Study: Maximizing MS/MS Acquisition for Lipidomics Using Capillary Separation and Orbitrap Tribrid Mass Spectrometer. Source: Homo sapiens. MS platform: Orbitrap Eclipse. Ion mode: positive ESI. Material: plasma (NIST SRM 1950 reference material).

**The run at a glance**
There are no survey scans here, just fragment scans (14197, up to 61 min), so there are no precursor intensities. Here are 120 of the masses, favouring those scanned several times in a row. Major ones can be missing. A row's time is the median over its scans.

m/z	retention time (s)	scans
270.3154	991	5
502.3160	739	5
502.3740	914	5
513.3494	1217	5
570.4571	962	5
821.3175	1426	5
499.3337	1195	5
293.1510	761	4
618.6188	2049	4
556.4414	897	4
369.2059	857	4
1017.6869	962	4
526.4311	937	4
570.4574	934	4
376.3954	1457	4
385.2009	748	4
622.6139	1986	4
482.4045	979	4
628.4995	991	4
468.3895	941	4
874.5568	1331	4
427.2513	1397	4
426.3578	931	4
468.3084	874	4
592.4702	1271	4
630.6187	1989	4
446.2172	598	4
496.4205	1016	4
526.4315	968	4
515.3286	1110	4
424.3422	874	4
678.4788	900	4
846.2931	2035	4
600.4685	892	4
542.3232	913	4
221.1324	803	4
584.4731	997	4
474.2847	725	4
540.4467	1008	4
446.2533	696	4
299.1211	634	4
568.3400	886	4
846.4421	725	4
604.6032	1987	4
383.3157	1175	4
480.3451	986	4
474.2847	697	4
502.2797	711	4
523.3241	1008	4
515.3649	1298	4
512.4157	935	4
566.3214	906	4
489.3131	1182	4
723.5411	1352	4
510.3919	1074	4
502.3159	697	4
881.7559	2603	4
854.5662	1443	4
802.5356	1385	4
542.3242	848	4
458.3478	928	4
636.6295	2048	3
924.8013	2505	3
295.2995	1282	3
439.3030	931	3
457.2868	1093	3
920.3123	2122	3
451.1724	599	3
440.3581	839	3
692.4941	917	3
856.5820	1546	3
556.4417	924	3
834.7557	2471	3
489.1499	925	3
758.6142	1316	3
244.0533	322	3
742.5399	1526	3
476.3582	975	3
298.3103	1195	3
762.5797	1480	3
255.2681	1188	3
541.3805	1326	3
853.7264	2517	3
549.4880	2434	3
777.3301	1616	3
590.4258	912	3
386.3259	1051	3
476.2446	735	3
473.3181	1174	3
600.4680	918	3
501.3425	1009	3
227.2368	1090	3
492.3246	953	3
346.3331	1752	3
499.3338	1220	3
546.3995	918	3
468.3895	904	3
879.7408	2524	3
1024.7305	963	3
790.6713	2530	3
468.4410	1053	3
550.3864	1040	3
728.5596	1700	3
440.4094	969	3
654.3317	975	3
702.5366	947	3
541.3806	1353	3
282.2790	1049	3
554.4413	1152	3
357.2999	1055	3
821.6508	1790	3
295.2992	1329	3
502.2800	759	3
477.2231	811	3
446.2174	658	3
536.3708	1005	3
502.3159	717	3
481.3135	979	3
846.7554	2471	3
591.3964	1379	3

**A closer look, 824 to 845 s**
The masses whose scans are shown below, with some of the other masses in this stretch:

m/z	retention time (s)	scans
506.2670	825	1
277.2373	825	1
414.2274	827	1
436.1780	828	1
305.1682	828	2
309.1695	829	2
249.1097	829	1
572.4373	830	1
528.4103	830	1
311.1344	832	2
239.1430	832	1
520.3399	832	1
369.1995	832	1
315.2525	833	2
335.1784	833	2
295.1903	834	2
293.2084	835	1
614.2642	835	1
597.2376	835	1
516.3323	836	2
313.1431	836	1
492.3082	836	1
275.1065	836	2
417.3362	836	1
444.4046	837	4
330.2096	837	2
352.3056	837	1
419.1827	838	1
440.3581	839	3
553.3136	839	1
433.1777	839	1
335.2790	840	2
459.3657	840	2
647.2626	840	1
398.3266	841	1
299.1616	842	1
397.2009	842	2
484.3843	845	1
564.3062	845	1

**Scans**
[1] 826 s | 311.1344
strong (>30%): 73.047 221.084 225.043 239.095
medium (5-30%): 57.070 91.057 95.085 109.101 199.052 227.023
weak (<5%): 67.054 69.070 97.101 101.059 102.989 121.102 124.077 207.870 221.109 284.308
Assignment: Reads as siloxane background ion.

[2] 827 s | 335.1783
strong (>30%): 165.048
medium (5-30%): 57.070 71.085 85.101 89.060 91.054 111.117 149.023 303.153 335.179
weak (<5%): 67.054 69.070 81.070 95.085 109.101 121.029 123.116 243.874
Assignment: Low-mass fragments fit 111.117 C8H15+, 91.054 C7H7+, 89.060 C4H9O2+, 85.101 C6H13+, 71.085 C5H11+, 57.070 C4H9+. Formula candidates: C18H27N2O2S+ 0.15.

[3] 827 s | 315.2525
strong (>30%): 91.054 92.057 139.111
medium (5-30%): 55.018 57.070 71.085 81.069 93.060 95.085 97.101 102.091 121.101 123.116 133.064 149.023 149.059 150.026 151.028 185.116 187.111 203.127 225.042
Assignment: Ion formula probably C18H35O4+. A better scan would help confirm this.
Annotated peaks:
- 203.127 C10H19O4+
- 185.116 C10H17O3+
- 139.111 C9H15O+
- 133.064 C9H9O+
- 123.116 C9H15+
- 121.101 C9H13+
- 97.101 C7H13+
- 95.085 C7H11+
- 91.054 C7H7+
- 81.069 C6H9+
- 71.085 C5H11+
- 57.070 C4H9+
- 55.018 C3H3O+

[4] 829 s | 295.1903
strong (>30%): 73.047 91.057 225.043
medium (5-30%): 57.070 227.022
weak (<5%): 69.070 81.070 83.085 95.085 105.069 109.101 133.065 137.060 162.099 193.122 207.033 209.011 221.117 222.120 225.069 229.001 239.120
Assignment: Reads as siloxane background ion.

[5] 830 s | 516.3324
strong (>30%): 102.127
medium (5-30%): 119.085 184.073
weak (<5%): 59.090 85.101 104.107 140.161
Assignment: Low-mass fragments fit 119.085 C9H11+, 102.127 C6H16N+.

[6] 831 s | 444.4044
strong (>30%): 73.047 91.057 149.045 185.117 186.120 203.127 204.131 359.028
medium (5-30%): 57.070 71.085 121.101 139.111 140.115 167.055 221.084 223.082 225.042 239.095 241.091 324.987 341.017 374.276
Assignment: C26H54NO4+; most likely C26H50O4 as [M+NH4]+. No structure assigned. Much of the strong signal is not assigned to this ion.

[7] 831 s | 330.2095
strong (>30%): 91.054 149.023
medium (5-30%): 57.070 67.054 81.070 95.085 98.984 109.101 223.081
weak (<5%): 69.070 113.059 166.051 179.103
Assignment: Formula candidates: C17H32NO3S+ 0.72. The first would be C17H31NO3S as [M+H]+. Under C17H32NO3S+: fragment formulas: 113.059 C6H9O2+, 109.101 C8H13+, 95.085 C7H11+, 91.054 C7H7+, 81.070 C6H9+, 69.070 C5H9+, 67.054 C5H7+, 57.070 C4H9+.

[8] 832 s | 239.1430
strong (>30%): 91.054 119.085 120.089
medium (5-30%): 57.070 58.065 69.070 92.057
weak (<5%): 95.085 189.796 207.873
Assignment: Low-mass fragments fit 119.085 C9H11+, 91.054 C7H7+, 69.070 C5H9+, 58.065 C3H8N+, 57.070 C4H9+. Commonly read as 91.054 (benzyl or tropylium), though other structures fit.

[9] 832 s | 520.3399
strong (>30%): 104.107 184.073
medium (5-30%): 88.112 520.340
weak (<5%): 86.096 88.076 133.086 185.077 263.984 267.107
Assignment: Lipid: LPC 18:2 (C26H50NO7P, [M+H]+).
Annotated peaks:
- 520.340 C26H51NO7P+ precursor
- 184.073 C5H15NO4P+
- 104.107 C5H14NO+
- 88.112 C5H14N+
- 88.076 C4H10NO+

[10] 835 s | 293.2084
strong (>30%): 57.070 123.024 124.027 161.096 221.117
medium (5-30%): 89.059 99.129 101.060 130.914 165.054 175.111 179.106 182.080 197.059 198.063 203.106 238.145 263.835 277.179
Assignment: Ion formula probably C16H30NaO3+. Another ion of the same compound would help confirm this.

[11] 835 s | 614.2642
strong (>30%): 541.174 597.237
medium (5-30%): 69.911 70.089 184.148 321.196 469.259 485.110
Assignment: Mass differences fit NH3 to 597.237. Formula candidates: C38H36N3O5+ 0.51. Under C38H36N3O5+: fragments: 597.237 C38H33N2O5+, 541.174 C34H25N2O5+, 485.110 C30H17N2O5+, 321.196 C21H25N2O+.

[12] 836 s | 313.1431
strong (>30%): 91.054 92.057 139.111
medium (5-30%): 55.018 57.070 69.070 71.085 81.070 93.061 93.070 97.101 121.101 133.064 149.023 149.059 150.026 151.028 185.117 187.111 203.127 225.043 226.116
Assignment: [M+H]+ of C19H20O4; a weak lead is Benzyl butyl phthalate, CCCCOC(=O)c1ccccc1C(=O)OCc1ccccc1 or something close to it. Class: Benzene and substituted derivatives.
Annotated peaks:
- 187.111 C13H15O+
- 149.059 C9H9O2+
- 149.023 C8H5O3+
- 139.111 C9H15O+
- 133.064 C9H9O+
- 121.101 C9H13+
- 97.101 C7H13+
- 93.070 C7H9+
- 91.054 C7H7+
- 81.070 C6H9+
- 71.085 C5H11+
- 69.070 C5H9+
- 57.070 C4H9+
- 55.018 C3H3O+

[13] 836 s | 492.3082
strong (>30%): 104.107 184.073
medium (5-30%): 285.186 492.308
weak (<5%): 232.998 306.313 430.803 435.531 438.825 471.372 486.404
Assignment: [M+H]+ of LPC 16:2, C24H46NO7P (rule-based lipid annotation).
Annotated peaks:
- 492.308 C24H47NO7P+ precursor
- 184.073 C5H15NO4P+
- 104.107 C5H14NO+

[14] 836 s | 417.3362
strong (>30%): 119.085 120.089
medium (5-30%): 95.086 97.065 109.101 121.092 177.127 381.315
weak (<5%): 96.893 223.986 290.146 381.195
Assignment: C27H45O3+; most likely C27H44O3 as [M+H]+. No structure assigned. Class: Steroids and steroid derivatives.
Annotated peaks:
- 381.315 C27H41O+
- 177.127 C12H17O+
- 119.085 C9H11+
- 109.101 C8H13+
- 97.065 C6H9O+
- 95.086 C7H11+

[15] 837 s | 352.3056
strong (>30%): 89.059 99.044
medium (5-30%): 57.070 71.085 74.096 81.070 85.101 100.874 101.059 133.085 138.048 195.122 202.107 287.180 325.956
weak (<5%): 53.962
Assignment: C18H42NO5+; most likely C18H38O5 as [M+NH4]+. No structure assigned. Class: Organooxygen compounds.
Annotated peaks:
- 195.122 C8H19O5+
- 101.059 C5H9O2+
- 99.044 C5H7O2+
- 85.101 C6H13+
- 81.070 C6H9+
- 71.085 C5H11+
- 57.070 C4H9+
Structure candidates for C18H38O5 [M+NH4]+, most likely first:
- 2-[2-[2-(2-decoxyethoxy)ethoxy]ethoxy]ethanol, CCCCCCCCCCOCCOCCOCCOCCO 0.36
- 2-[2-[2-(2-decan-2-yloxyethoxy)ethoxy]ethoxy]ethanol, CCCCCCCCC(C)OCCOCCOCCOCCO 0.11
- 2-[2-[2-[2-(3-methylnonoxy)ethoxy]ethoxy]ethoxy]ethanol, CCCCCCC(C)CCOCCOCCOCCOCCO 0.07
- not listed 0.46

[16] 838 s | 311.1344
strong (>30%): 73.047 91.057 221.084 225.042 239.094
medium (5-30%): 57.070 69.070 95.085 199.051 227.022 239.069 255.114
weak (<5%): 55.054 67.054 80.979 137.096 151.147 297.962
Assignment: Reads as siloxane background ion.

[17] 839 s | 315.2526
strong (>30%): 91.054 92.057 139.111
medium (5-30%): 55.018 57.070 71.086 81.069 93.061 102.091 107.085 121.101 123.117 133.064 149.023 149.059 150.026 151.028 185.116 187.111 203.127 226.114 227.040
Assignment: Ion formula probably C18H35O4+. A better scan would help confirm this.
Annotated peaks:
- 203.127 C10H19O4+
- 185.116 C10H17O3+
- 139.111 C9H15O+
- 133.064 C9H9O+
- 123.117 C9H15+
- 121.101 C9H13+
- 107.085 C8H11+
- 91.054 C7H7+
- 81.069 C6H9+
- 71.086 C5H11+
- 57.070 C4H9+
- 55.018 C3H3O+

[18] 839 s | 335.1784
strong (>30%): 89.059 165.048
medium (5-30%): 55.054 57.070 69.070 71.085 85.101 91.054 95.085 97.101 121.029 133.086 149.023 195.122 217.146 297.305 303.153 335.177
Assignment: Low-mass fragments fit 97.101 C7H13+, 95.085 C7H11+, 91.054 C7H7+, 89.059 C4H9O2+, 85.101 C6H13+, 71.085 C5H11+, 69.070 C5H9+, 57.070 C4H9+, 55.054 C4H7+. Commonly read as 91.054 (benzyl or tropylium), 89.059 (polyethylene glycol unit), though other structures fit.

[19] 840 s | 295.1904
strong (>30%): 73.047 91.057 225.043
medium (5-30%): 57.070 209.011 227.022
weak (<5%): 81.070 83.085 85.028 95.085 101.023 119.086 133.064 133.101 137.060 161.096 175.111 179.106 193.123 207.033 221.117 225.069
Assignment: Reads as siloxane background ion.

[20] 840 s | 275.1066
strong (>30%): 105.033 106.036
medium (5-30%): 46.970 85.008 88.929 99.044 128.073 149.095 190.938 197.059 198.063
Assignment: Ion formula probably C19H15O2+.
Annotated peaks:
- 197.059 C13H9O2+
- 105.033 C7H5O+
- 99.044 C5H7O2+
Structure candidates for C19H14O2 [M+H]+, most likely first:
- O=C(C1=CC=CC1=C(O)c1ccccc1)c1ccccc1 0.12
- 4-Phenoxybenzophenone, O=C(c1ccccc1)c1ccc(Oc2ccccc2)cc1 0.06
- not listed 0.82

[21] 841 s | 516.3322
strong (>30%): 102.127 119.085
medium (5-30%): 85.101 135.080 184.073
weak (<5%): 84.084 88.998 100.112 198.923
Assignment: Low-mass fragments fit 135.080 C9H11O+, 119.085 C9H11+, 102.127 C6H16N+, 85.101 C6H13+.

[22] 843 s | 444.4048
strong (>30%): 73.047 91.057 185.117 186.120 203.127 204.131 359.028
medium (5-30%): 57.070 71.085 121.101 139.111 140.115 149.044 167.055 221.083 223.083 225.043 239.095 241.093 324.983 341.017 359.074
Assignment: C26H54NO4+; most likely C26H50O4 as [M+NH4]+. No structure assigned. Much of the strong signal is not assigned to this ion.

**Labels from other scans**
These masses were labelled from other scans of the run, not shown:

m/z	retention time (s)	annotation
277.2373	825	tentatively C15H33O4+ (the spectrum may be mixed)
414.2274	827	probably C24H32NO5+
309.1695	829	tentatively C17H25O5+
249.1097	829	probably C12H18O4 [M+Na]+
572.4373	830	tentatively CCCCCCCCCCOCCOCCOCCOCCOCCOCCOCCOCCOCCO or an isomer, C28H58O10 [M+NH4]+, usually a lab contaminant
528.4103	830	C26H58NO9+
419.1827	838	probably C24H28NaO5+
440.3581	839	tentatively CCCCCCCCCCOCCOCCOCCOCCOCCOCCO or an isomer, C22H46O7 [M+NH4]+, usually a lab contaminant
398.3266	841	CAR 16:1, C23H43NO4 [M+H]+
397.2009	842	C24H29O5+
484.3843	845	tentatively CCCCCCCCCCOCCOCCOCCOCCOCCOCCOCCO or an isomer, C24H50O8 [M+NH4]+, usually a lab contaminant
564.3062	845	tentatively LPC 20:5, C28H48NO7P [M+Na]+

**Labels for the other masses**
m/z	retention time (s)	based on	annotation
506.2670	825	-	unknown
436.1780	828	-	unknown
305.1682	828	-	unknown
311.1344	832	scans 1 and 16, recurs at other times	probably a siloxane background ion (perhaps background, or a peak's tail)
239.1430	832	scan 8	unknown
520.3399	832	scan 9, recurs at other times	LPC 18:2, C26H50NO7P [M+H]+ (perhaps background, or a peak's tail)
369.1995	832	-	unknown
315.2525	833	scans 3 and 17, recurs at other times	tentatively C18H35O4+ (perhaps background, or a peak's tail)
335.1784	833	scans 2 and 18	unknown
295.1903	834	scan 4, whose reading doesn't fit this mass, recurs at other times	unknown (perhaps background, or a peak's tail)
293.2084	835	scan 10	tentatively C16H30NaO3+
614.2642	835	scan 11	unknown
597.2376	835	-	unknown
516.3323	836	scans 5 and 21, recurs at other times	unknown (perhaps background, or a peak's tail)
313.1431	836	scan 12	tentatively Benzyl butyl phthalate or an isomer, C19H20O4 [M+H]+, usually a lab contaminant
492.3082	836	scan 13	LPC 16:2, C24H46NO7P [M+H]+
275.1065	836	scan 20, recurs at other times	tentatively C19H15O2+ (perhaps background, or a peak's tail)
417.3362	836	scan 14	probably C27H44O3 [M+H]+
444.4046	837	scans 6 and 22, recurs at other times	probably C26H50O4 [M+NH4]+ (the spectrum may be mixed) (perhaps background, or a peak's tail)
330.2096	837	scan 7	unknown
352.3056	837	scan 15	probably C18H38O5 [M+NH4]+
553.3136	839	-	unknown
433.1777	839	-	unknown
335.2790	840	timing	probably [M+H]+ of the molecule that gives 352.3056 (C18H38O5)
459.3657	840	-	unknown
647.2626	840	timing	probably [2M+Na]+ of the molecule that gives 313.1431 (tentatively Benzyl butyl phthalate or an isomer), usually a lab contaminant
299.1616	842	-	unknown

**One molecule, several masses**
- At 836 s, 2 masses probably come from one molecule, tentatively Benzyl butyl phthalate or an isomer (C19H20O4), usually a lab contaminant: 313.1431 [M+H]+ and 647.2626 [2M+Na]+.
- At 837 s, 2 masses probably come from one molecule, C18H38O5: 352.3056 [M+NH4]+ and 335.2790 [M+H]+.